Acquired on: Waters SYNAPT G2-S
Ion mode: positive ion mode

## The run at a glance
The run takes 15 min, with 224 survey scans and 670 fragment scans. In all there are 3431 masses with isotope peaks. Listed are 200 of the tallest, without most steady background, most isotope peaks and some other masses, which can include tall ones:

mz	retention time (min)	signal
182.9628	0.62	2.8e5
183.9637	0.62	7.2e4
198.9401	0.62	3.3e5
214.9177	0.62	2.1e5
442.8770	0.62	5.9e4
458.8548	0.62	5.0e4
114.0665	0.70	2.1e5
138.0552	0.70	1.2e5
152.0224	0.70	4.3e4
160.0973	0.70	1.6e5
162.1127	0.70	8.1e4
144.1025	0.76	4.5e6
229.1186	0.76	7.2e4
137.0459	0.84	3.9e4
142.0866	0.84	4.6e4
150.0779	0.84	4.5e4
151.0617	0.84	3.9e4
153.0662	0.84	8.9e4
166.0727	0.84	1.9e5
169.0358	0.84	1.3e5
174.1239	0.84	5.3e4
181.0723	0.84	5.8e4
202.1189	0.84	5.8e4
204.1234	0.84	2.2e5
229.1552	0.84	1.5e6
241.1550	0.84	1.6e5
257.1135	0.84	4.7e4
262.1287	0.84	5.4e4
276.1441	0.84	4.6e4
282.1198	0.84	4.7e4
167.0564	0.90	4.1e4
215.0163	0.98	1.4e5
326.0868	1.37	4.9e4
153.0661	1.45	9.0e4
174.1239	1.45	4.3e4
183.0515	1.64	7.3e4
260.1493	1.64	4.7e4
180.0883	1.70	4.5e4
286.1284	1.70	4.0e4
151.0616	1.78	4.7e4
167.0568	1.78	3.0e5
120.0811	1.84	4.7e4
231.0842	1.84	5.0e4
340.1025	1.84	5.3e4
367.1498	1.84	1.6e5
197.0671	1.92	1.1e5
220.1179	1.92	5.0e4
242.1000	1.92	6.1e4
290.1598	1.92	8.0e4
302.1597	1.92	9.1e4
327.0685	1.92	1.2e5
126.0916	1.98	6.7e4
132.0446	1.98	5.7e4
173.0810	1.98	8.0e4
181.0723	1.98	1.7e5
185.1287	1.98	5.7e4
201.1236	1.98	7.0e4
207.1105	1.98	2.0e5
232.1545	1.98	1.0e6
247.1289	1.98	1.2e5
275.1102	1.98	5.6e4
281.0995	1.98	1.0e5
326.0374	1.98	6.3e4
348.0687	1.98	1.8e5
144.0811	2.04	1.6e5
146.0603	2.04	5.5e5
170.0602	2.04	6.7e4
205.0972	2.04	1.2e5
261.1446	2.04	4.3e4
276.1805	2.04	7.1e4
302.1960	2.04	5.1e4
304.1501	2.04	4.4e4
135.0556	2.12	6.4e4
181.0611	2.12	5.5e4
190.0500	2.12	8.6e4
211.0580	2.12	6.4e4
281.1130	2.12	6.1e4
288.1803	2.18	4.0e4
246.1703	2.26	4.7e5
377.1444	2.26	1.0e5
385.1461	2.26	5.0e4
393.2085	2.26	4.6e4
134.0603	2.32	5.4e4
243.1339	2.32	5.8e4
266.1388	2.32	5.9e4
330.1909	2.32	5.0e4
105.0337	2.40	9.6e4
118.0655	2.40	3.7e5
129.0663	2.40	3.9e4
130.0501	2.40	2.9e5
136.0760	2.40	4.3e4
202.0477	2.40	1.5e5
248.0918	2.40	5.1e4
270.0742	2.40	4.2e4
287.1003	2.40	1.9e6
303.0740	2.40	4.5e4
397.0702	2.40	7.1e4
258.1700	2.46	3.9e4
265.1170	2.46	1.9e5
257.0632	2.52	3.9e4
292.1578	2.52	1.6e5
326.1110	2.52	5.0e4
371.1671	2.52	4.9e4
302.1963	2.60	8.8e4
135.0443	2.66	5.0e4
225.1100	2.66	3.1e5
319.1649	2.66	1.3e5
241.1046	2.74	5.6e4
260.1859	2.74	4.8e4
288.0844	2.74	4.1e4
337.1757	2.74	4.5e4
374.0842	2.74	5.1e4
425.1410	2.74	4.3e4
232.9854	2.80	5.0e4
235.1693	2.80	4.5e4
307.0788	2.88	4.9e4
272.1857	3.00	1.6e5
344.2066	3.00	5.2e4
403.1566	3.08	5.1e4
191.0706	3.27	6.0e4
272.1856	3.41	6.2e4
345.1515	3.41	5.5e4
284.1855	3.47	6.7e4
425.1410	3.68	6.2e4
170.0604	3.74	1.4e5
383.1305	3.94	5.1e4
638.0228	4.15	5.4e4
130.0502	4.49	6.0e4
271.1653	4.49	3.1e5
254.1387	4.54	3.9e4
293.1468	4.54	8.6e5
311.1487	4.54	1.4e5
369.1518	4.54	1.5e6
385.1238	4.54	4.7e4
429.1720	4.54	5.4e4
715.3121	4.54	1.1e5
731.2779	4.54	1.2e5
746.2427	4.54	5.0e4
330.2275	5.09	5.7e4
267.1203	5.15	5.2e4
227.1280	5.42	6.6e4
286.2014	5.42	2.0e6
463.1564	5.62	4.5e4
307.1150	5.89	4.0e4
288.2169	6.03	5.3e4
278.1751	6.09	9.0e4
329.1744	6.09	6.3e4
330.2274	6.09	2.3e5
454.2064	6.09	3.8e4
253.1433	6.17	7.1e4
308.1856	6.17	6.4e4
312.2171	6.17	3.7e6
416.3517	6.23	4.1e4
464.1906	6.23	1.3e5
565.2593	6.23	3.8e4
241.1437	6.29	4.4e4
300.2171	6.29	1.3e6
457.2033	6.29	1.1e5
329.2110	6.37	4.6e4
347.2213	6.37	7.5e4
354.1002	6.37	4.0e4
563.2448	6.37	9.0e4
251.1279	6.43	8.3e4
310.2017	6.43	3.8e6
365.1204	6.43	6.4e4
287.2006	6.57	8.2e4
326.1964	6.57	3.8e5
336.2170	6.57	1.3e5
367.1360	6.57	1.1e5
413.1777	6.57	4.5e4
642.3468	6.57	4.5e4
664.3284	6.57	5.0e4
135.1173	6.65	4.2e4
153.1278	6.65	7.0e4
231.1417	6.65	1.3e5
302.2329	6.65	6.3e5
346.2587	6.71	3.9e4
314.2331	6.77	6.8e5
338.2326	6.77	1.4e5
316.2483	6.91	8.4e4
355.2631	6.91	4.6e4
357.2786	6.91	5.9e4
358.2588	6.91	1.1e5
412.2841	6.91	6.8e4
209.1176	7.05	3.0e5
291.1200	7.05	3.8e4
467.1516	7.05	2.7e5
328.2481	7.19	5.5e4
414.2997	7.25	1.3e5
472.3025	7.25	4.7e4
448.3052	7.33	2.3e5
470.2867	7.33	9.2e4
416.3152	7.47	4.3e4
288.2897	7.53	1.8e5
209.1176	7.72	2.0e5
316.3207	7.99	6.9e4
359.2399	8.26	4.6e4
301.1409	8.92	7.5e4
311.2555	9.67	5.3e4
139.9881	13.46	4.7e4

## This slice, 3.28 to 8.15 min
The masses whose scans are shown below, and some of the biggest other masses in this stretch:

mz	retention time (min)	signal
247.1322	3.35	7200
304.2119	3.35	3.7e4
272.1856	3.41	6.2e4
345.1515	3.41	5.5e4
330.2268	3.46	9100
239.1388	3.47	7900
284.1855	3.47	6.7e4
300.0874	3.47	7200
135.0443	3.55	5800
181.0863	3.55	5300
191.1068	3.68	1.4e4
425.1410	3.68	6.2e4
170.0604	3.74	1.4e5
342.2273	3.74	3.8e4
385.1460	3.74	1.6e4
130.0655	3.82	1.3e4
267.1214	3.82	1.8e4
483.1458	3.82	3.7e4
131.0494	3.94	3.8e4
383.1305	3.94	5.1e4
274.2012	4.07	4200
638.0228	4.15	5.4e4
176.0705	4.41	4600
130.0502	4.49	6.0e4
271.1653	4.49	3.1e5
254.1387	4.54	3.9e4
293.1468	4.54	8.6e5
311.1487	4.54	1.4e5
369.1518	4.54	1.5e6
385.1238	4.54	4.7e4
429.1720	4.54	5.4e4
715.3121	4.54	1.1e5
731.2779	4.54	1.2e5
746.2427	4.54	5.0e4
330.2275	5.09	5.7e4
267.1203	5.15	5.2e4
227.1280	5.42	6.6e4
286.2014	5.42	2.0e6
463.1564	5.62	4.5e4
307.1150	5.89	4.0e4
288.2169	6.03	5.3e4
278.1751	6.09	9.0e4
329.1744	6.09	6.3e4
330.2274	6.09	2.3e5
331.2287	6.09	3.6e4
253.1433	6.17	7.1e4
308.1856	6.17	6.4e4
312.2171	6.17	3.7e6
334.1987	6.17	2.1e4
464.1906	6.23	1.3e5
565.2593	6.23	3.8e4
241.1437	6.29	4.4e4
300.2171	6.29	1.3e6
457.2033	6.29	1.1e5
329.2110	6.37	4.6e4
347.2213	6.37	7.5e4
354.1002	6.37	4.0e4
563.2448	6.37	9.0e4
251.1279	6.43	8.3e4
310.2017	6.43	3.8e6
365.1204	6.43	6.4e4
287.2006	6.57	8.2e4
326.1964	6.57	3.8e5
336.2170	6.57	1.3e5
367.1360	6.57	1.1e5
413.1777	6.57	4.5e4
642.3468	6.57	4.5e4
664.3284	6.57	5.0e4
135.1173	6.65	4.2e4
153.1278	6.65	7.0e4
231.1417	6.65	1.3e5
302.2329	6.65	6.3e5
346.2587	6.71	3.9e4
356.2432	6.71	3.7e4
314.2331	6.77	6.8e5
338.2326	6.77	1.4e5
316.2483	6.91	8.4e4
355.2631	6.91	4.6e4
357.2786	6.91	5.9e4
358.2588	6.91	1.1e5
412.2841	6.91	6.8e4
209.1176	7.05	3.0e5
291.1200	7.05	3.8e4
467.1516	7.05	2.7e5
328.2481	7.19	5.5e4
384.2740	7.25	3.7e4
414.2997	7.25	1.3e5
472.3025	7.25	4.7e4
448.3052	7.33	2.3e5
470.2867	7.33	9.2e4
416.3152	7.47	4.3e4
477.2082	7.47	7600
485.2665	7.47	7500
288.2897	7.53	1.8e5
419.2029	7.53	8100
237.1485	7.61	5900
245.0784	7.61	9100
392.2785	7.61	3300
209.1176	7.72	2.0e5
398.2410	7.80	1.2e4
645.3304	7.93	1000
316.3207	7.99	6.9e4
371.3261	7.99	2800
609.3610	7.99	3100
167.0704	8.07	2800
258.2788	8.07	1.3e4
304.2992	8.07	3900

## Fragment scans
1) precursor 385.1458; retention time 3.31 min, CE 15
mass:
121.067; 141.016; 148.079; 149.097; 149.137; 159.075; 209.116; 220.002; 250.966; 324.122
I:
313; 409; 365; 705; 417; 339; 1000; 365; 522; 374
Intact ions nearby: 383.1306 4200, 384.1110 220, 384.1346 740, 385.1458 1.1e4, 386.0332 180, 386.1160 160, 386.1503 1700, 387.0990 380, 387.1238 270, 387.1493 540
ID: Ion formula C16H26NaO9+; adduct and structure open. A better scan would help confirm this. Some main peaks are unassigned, so the spectrum may be mixed.

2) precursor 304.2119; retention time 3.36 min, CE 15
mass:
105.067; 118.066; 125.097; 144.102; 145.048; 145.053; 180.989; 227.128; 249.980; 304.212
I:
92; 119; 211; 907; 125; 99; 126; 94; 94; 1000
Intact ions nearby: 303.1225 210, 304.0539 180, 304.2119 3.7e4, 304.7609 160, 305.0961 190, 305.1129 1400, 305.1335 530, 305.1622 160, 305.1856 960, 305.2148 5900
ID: Fragments with one fitting formula: 125.097 C8H13O+, 118.066 C8H8N+. Candidate ion formulas, none certain: C15H30NO5+ 0.50. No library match.

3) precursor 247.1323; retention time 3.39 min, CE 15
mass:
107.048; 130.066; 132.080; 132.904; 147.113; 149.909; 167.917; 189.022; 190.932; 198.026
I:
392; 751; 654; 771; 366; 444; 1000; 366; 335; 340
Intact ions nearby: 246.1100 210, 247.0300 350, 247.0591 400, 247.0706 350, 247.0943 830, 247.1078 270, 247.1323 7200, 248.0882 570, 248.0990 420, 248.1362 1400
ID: Tentative composition C15H19O3+. Another ion of the same compound would help confirm this. Some main peaks are unassigned, so the spectrum may be mixed.

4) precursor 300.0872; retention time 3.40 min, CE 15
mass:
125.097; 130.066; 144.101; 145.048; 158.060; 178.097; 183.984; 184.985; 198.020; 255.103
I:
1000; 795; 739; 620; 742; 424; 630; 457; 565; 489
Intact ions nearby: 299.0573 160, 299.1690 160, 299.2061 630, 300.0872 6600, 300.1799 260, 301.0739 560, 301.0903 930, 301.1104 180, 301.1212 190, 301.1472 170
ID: Fragments with one fitting formula: 130.066 C9H8N+. Often a marker: 130.066 (indole methylene); isomers are possible. No confident formula. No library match.

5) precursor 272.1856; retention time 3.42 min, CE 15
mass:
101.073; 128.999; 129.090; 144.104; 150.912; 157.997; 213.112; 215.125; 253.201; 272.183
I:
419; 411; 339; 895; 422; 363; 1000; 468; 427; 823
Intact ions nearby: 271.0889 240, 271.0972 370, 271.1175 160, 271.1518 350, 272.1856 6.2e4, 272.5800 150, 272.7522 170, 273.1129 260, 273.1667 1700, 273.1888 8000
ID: Mass differences fit C3H9N to 213.112. No confident formula. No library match.

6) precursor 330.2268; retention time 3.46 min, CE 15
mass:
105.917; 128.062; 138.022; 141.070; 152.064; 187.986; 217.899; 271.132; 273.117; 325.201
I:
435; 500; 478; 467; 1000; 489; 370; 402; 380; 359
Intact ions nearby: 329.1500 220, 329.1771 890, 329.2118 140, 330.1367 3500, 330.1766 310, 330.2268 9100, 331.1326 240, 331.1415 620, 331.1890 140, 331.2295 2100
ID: Tentative composition C17H32NO5+. Some main peaks are unassigned, so the spectrum may be mixed.

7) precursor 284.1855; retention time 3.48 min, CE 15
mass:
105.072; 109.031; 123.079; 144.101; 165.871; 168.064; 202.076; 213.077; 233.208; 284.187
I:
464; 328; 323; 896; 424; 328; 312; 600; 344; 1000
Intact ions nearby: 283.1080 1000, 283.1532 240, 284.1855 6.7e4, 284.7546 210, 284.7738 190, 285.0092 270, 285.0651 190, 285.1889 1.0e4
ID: Tentative composition C15H26NO4+. Some main peaks are unassigned, so the spectrum may be mixed.

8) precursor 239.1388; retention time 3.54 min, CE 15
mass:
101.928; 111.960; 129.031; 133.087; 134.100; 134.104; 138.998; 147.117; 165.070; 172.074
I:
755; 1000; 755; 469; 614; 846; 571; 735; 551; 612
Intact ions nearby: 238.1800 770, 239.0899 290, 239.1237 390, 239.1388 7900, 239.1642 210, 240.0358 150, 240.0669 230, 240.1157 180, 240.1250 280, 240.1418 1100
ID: Ion formula C12H19N2O3+; adduct and structure open. A better scan would help confirm this. Some main peaks are unassigned, so the spectrum may be mixed.

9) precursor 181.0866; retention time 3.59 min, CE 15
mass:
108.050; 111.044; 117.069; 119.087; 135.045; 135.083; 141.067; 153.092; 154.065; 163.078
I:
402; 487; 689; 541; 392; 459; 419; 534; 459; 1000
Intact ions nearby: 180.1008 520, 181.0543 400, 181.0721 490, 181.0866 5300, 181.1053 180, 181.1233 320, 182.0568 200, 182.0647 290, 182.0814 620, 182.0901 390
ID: Tentative composition C10H13O3+.

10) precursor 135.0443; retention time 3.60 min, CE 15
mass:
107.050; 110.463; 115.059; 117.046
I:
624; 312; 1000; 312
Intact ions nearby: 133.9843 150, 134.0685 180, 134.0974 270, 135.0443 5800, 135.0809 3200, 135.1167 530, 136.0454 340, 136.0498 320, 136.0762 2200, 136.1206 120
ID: Tentative composition C8H7O2+. May be an in-source fragment. Some main peaks are unassigned, so the spectrum may be mixed.

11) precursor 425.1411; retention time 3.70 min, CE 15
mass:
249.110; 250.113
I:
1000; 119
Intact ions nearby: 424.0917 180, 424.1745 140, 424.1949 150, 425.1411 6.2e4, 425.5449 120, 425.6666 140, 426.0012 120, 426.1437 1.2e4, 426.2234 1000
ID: Mass differences fit C6H8O6 to 249.110. No confident formula. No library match.

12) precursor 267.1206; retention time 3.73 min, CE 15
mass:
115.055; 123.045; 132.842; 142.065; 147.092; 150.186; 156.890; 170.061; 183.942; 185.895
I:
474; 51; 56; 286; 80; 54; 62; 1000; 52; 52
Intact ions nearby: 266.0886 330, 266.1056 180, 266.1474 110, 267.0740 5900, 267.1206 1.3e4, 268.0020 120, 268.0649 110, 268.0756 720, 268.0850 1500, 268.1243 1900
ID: Ion formula C14H19O5+; adduct and structure open. A better scan would help confirm this. Some main peaks are unassigned, so the spectrum may be mixed.

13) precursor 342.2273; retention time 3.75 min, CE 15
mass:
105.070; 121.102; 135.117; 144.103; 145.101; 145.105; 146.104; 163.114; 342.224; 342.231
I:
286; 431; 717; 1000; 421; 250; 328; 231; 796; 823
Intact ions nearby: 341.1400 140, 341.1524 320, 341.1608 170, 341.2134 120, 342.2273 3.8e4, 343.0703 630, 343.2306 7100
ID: Tentative composition C18H32NO5+.
Annotated peaks:
342.231 = precursor
342.224 = precursor
145.101 = C11H13+
144.103 = C7H14NO2+
135.117 = C10H15+
121.102 = C9H13+
105.070 = C8H9+

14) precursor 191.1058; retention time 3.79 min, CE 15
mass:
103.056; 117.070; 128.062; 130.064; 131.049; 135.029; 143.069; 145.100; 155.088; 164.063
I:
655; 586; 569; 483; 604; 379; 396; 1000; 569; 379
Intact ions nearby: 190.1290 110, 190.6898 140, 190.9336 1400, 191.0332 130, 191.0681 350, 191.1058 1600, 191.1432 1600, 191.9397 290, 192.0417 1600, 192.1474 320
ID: Tentative composition C12H15O2+. The spectrum may be mixed.
Annotated peaks:
145.100 = C11H13+ loss of CH2O2
131.049 = C9H7O+ loss of C3H8O
117.070 = C9H9+ loss of C3H6O2
103.056 = C8H7+ loss of C4H8O2
Structure candidates for C12H14O2 [M+H]+, most likely first:
5,5-dimethyl-4-phenyloxolan-2-one, CC1(C)OC(=O)CC1c1ccccc1, p=8%
1-hydroxy-2-hydroxymethyl-3-pent-1,3-dienylbenzene, CC=CC=Cc1cccc(O)c1CO, p=4%
3,5-dimethyl-5-phenyloxolan-2-one, CC1CC(C)(c2ccccc2)OC1=O, p=4%
something else, p=84%

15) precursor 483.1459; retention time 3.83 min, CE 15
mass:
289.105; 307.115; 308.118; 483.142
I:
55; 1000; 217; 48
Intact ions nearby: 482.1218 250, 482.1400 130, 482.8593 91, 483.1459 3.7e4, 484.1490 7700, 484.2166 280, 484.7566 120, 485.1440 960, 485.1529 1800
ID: Tentative composition C20H28NaO12+.
Annotated peaks:
483.142 = precursor
307.115 = C14H20NaO6+

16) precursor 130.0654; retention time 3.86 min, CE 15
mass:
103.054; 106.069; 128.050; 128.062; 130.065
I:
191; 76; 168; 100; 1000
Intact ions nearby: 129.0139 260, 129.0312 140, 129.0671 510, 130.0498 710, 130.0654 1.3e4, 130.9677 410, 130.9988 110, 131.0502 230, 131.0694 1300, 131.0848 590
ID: Ion formula C9H8N+; adduct and structure open.

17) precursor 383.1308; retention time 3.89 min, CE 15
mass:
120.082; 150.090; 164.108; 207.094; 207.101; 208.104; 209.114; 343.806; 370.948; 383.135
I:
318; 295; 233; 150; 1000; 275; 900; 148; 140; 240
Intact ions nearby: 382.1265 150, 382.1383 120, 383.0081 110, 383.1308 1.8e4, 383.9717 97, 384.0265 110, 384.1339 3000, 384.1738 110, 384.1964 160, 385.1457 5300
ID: Mass differences fit C6H8O6 to 207.101. Fragments with one fitting formula: 120.082 C8H10N+. Often a marker: 120.082 (phenylalanine immonium); isomers are possible. No confident formula. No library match.

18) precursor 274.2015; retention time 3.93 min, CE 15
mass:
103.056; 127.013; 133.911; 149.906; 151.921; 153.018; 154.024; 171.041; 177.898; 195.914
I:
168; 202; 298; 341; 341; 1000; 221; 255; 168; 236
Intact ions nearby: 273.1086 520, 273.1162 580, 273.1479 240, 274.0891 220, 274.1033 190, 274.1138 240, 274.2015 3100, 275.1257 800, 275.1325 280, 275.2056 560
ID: No confident formula. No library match.

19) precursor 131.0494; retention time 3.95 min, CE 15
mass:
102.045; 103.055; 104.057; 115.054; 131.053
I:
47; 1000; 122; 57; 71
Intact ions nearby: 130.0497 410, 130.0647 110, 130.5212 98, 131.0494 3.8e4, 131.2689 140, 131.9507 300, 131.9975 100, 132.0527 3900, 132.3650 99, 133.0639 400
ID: Ion formula C9H7O+; adduct and structure open.
Annotated peaks:
103.055 = C8H7+ loss of CO
Structure candidates for C9H8O2 [M+H-H2O]+, most likely first:
Cinnamic acid, O=C(O)C=Cc1ccccc1, p=20%
something else, p=80%

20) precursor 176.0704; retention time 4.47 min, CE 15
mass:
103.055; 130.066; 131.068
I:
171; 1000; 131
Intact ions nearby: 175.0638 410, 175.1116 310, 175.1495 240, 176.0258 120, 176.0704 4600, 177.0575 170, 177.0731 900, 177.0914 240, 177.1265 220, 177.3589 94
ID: Ion formula C10H10NO2+; adduct and structure open. Likely class: Indoles and derivatives.
Annotated peaks:
130.066 = C9H8N+ loss of CH2O2
103.055 = C8H7+ loss of C2H3NO2

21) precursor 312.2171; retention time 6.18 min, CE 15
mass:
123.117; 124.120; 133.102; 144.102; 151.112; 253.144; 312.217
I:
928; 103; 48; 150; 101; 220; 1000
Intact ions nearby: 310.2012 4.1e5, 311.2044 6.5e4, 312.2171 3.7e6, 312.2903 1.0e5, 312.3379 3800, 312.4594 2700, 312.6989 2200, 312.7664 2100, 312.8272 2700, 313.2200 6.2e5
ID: Ion formula C17H30NO4+; adduct and structure open.
Annotated peaks:
312.217 = precursor
253.144 = C14H21O4+ loss of C3H9N
151.112 = C10H15O+
144.102 = C7H14NO2+
133.102 = C10H13+
123.117 = C9H15+
Structure candidates for C17H29NO4 [M+H]+, most likely first:
CC(C)=CCCC(C)=CC(=O)OC(CC(=O)[O-])C[N+](C)(C)C, p=23%
something else, p=77%

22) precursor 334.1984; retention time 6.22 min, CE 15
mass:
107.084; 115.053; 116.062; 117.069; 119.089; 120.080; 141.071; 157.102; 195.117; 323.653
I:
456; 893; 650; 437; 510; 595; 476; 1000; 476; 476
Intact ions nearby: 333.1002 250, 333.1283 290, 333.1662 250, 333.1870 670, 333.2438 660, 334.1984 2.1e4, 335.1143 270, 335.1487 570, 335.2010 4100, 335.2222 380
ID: Ion formula C17H29NNaO4+; adduct and structure open. Another ion of the same compound would help confirm this.
Annotated peaks:
195.117 = C15H15+
157.102 = C12H13+
141.071 = C11H9+
117.069 = C9H9+

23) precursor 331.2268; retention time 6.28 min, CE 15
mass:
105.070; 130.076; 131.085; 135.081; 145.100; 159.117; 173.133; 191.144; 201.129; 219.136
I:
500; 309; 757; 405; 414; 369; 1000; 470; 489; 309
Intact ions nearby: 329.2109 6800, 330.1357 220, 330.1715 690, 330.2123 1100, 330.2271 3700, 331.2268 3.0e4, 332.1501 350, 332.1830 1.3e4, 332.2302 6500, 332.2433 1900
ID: Ion formula C21H31O3+; adduct and structure open.
Annotated peaks:
219.136 = C14H19O2+
191.144 = C13H19O+
173.133 = C13H17+
159.117 = C12H15+
145.100 = C11H13+
135.081 = C9H11O+
131.085 = C10H11+
105.070 = C8H9+

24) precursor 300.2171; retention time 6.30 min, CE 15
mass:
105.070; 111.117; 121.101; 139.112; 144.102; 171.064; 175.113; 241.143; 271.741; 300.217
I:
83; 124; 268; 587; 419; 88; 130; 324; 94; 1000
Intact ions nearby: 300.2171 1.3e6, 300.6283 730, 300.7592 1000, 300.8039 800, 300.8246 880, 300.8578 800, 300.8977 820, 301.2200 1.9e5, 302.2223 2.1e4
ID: Ion formula C16H30NO4+; adduct and structure open. Likely class: Fatty Acyls.
Annotated peaks:
300.217 = precursor
241.143 = C13H21O4+ loss of C3H9N
171.064 = C8H11O4+
144.102 = C7H14NO2+
139.112 = C9H15O+
121.101 = C9H13+
111.117 = C8H15+
105.070 = C8H9+

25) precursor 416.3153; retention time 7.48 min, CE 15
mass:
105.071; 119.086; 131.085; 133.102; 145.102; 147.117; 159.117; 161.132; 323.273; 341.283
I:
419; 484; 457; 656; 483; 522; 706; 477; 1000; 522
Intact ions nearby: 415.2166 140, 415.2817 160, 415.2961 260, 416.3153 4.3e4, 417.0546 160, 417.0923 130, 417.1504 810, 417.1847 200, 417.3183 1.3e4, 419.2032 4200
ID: [M+H-H2O]+ of C26H43NO4; a weak lead is Glycolithocholic acid, CC(CCC(=O)NCC(=O)O)C1CCC2C3CCC4CC(O)CCC4(C)C3CCC12C or something close to it. Likely class: Steroids and steroid derivatives.
Annotated peaks:
341.283 = C24H37O+ loss of C2H5NO2
323.273 = C24H35+ loss of C2H7NO3
161.132 = C12H17+
159.117 = C12H15+
147.117 = C11H15+
145.102 = C11H13+
133.102 = C10H13+
131.085 = C10H11+
119.086 = C9H11+
105.071 = C8H9+

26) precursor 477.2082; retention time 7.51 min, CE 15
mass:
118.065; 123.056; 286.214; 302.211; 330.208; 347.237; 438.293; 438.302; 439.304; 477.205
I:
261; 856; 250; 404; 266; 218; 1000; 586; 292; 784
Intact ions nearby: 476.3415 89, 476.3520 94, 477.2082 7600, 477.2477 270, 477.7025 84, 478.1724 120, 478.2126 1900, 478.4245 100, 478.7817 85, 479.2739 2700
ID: No confident formula. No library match.

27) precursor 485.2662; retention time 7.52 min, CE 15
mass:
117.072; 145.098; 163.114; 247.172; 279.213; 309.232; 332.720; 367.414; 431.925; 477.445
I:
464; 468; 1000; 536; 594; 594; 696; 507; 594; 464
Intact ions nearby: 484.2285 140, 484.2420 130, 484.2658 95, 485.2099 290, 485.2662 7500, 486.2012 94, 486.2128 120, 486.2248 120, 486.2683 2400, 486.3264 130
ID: Mass differences fit C6H8O6 to 309.232. No confident formula. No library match.

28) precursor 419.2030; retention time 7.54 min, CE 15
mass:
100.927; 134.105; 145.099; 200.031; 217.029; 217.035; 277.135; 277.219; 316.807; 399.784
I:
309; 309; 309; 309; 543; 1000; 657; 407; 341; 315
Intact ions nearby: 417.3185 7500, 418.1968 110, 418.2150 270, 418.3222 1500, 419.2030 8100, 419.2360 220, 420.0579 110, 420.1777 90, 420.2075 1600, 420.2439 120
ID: No confident formula. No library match.

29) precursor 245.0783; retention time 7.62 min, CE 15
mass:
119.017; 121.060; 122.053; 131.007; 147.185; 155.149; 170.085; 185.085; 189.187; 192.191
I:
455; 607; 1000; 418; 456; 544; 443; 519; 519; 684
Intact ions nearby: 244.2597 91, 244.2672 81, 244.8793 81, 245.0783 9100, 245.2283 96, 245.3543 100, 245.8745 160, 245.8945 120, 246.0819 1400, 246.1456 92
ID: No confident formula. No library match.

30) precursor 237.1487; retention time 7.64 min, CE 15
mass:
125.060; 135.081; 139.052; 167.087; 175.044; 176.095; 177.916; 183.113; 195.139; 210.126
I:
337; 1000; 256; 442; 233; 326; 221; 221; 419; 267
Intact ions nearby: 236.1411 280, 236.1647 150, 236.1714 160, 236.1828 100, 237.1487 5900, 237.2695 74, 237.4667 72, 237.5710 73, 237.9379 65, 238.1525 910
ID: Tentative composition C14H21O3+.

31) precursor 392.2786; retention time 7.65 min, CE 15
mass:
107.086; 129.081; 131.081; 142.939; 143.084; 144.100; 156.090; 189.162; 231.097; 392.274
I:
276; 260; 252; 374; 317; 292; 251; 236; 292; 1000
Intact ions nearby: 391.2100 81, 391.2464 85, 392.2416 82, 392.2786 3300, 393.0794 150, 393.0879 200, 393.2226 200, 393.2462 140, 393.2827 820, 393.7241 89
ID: Tentative composition C23H38NO4+. Some main peaks are unassigned, so the spectrum may be mixed.

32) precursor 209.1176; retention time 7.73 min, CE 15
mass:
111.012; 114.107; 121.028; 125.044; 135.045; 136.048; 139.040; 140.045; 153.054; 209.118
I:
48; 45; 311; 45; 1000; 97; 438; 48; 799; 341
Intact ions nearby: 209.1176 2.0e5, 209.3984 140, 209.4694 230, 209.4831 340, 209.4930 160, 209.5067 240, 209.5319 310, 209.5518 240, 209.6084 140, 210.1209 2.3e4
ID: Likely formula C12H16O3 ([M+H]+, ion C12H17O3+).
Annotated peaks:
209.118 = precursor
153.054 = C8H9O3+ loss of C4H8
139.040 = C7H7O3+ loss of C5H10
135.045 = C8H7O2+ loss of C4H10O
121.028 = C7H5O2+ loss of C5H12O

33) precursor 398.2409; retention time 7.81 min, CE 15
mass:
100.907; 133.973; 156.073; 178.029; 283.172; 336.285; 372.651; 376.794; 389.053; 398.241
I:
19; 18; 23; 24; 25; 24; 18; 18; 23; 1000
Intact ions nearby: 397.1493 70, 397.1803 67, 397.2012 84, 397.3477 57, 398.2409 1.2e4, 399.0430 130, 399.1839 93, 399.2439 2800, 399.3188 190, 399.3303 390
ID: Tentative composition C21H33N3NaO3+. Another ion of the same compound would help confirm this.

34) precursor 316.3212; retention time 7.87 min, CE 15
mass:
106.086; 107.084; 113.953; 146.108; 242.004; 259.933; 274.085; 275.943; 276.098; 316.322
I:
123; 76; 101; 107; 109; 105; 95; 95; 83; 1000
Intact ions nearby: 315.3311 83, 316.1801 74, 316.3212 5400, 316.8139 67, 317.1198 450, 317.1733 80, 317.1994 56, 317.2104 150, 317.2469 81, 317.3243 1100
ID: Tentative composition C19H42NO2+. A better scan would help confirm this.

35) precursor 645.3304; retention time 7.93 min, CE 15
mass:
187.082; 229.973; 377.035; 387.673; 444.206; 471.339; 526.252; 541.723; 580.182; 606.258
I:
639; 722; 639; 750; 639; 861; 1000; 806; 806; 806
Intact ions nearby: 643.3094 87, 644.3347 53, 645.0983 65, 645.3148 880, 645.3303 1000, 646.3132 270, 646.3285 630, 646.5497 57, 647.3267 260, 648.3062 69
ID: Tentative composition C33H50NaO11+. A better scan would help confirm this. Some main peaks are unassigned, so the spectrum may be mixed. The spectrum may be mixed.

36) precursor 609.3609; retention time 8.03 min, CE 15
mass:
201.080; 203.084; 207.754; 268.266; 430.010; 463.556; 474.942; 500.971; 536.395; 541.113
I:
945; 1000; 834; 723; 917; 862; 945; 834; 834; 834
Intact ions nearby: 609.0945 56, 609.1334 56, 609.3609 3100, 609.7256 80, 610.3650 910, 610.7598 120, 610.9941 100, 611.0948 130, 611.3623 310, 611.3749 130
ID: Tentative composition C33H53O10+. A better scan would help confirm this. Some main peaks are unassigned, so the spectrum may be mixed.

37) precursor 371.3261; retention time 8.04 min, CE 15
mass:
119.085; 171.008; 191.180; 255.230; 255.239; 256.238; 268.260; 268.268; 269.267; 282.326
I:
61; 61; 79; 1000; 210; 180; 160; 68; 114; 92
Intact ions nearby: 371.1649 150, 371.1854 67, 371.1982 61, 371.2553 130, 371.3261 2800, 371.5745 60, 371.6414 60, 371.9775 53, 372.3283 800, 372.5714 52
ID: Tentative composition C21H43N2O3+. A better scan would help confirm this.
Annotated peaks:
255.230 = C16H31O2+
191.180 = C14H23+
119.085 = C9H11+

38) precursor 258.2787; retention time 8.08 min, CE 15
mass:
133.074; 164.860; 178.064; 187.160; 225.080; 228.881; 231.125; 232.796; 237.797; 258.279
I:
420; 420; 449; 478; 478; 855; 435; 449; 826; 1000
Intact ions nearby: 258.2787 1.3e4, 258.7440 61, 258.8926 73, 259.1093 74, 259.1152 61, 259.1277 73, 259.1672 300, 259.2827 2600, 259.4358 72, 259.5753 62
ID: Tentative composition C16H36NO+. A better scan would help confirm this. Some main peaks are unassigned, so the spectrum may be mixed.

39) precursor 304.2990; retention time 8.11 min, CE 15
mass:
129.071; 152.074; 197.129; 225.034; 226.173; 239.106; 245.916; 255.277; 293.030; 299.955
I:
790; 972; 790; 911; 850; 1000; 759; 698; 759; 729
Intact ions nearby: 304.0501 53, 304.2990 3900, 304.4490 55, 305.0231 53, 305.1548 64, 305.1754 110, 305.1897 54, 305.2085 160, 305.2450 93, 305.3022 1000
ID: Tentative composition C21H38N+. A better scan would help confirm this. Some main peaks are unassigned, so the spectrum may be mixed.

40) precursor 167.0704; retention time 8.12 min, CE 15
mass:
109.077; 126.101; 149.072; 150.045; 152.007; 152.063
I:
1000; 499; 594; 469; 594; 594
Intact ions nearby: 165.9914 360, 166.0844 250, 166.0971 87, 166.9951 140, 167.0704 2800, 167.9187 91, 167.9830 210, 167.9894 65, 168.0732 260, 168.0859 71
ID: Ion formula C9H11O3+; adduct and structure open. A better scan would help confirm this. Some main peaks are unassigned, so the spectrum may be mixed.

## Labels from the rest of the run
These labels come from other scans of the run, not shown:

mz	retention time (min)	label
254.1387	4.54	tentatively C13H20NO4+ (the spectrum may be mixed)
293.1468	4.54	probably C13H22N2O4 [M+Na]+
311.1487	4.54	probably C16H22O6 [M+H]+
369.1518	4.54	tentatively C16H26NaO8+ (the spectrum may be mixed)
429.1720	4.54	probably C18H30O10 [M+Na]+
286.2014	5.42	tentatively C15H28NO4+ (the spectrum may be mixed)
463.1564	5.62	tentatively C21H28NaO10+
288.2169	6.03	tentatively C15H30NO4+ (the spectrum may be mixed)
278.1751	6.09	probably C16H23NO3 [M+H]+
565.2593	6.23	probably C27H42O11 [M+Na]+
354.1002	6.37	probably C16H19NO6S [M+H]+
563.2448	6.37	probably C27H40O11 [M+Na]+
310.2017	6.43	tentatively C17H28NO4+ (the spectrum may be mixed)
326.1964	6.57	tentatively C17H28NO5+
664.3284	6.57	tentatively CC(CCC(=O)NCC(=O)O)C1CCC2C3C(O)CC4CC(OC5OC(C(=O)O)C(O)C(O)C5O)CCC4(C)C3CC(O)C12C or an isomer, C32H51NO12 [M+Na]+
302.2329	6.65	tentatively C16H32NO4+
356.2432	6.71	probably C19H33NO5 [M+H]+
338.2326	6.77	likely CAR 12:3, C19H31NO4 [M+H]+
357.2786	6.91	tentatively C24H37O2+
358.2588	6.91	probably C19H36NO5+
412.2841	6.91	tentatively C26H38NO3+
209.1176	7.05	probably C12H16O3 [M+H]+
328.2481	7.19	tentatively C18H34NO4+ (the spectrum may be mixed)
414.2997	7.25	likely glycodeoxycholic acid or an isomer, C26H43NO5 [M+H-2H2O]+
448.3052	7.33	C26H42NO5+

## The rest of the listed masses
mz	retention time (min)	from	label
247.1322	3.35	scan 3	tentatively C15H19O3+ (the spectrum may be mixed)
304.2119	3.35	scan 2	unlabelled
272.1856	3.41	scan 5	unlabelled
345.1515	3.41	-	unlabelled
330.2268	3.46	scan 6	tentatively C17H32NO5+ (the spectrum may be mixed)
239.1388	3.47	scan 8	probably C12H19N2O3+ (the spectrum may be mixed)
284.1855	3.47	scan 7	tentatively C15H26NO4+ (the spectrum may be mixed)
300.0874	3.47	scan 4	unlabelled
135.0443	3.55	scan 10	tentatively C8H7O2+ (the spectrum may be mixed)
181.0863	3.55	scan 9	tentatively C10H13O3+
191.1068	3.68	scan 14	tentatively C12H15O2+ (the spectrum may be mixed)
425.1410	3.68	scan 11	unlabelled
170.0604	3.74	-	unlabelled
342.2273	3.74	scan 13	tentatively C18H32NO5+
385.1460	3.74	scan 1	probably C16H26NaO9+ (the spectrum may be mixed)
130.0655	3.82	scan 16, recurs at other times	probably C9H8N+ (perhaps background, or a peak's tail)
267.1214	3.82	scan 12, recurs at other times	probably C14H19O5+ (the spectrum may be mixed) (perhaps background, or a peak's tail)
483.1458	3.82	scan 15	tentatively C20H28NaO12+
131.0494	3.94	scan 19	C9H7O+
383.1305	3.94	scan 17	unlabelled
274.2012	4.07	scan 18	unlabelled
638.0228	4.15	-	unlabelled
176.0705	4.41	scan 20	C10H10NO2+
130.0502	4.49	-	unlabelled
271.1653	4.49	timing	probably [M+H]+ of the molecule that gives 293.1468 (C13H22N2O4)
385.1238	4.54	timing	probably [M+K]+ of the molecule that gives 369.1518 (tentatively C16H26O8)
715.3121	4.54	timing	probably [2M+Na]+ of the molecule that gives 369.1518 (tentatively C16H26O8)
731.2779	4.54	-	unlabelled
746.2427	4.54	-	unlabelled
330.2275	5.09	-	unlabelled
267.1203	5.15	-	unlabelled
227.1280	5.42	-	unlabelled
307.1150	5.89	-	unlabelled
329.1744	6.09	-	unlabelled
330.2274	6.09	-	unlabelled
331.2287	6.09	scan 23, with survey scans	probably an isotope peak of 330.2274, and not the ion that its scan alone suggests
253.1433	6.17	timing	probably an in-source fragment of the molecule that gives 312.2171 (C17H30NO4+)
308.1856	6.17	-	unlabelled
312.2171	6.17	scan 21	C17H30NO4+
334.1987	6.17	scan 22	probably C17H29NNaO4+
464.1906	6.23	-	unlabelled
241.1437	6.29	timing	probably an in-source fragment of the molecule that gives 300.2171 (C16H30NO4+)
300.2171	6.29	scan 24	C16H30NO4+
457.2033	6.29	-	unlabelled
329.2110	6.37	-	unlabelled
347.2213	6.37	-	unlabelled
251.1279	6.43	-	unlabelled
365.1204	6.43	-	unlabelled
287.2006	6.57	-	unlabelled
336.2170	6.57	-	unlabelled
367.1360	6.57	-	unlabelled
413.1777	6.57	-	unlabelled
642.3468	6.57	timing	probably [M+H]+ of the molecule that gives 664.3284 (C32H51NO12)
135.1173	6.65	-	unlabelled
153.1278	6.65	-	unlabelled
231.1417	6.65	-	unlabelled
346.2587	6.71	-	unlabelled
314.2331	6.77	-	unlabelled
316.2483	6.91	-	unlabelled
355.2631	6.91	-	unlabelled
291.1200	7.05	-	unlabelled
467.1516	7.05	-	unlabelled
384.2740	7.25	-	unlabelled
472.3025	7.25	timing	probably [M+Na]+ of the molecule that gives 414.2997 (likely glycodeoxycholic acid or an isomer)
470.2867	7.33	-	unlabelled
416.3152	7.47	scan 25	tentatively Glycolithocholic acid or an isomer, C26H43NO4 [M+H-H2O]+
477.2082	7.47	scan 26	unlabelled
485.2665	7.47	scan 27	unlabelled
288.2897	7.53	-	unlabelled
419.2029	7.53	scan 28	unlabelled
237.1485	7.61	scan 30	tentatively C14H21O3+
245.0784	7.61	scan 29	unlabelled
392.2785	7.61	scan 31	tentatively C23H38NO4+ (the spectrum may be mixed)
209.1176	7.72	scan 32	probably C12H16O3 [M+H]+
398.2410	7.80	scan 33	tentatively C21H33N3NaO3+
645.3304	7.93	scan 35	tentatively C33H50NaO11+ (the spectrum may be mixed)
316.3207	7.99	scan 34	tentatively C19H42NO2+
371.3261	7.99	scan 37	tentatively C21H43N2O3+
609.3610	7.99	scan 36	tentatively C33H53O10+ (the spectrum may be mixed)
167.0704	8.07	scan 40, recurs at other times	probably C9H11O3+ (the spectrum may be mixed) (perhaps background, or a peak's tail)
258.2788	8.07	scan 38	tentatively C16H36NO+ (the spectrum may be mixed)
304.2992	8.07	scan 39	tentatively C21H38N+ (the spectrum may be mixed)

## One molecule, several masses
- At 4.54 min, 2 masses probably come from one molecule, C13H22N2O4: 293.1468 [M+Na]+ and 271.1653 [M+H]+.
- At 4.54 min, 3 masses probably come from one molecule, C16H26O8: 369.1518 [M+Na]+, 385.1238 [M+K]+ and 715.3121 [2M+Na]+.
- At 6.57 min, 2 masses probably come from one molecule, tentatively CC(CCC(=O)NCC(=O)O)C1CCC2C3C(O)CC4CC(OC5OC(C(=O)O)C(O)C(O)C5O)CCC4(C)C3CC(O)C12C or an isomer (C32H51NO12): 664.3284 [M+Na]+ and 642.3468 [M+H]+.
- At 7.25 min, 2 masses probably come from one molecule, likely glycodeoxycholic acid or an isomer (C26H43NO5): 414.2997 [M+H-2H2O]+ and 472.3025 [M+Na]+.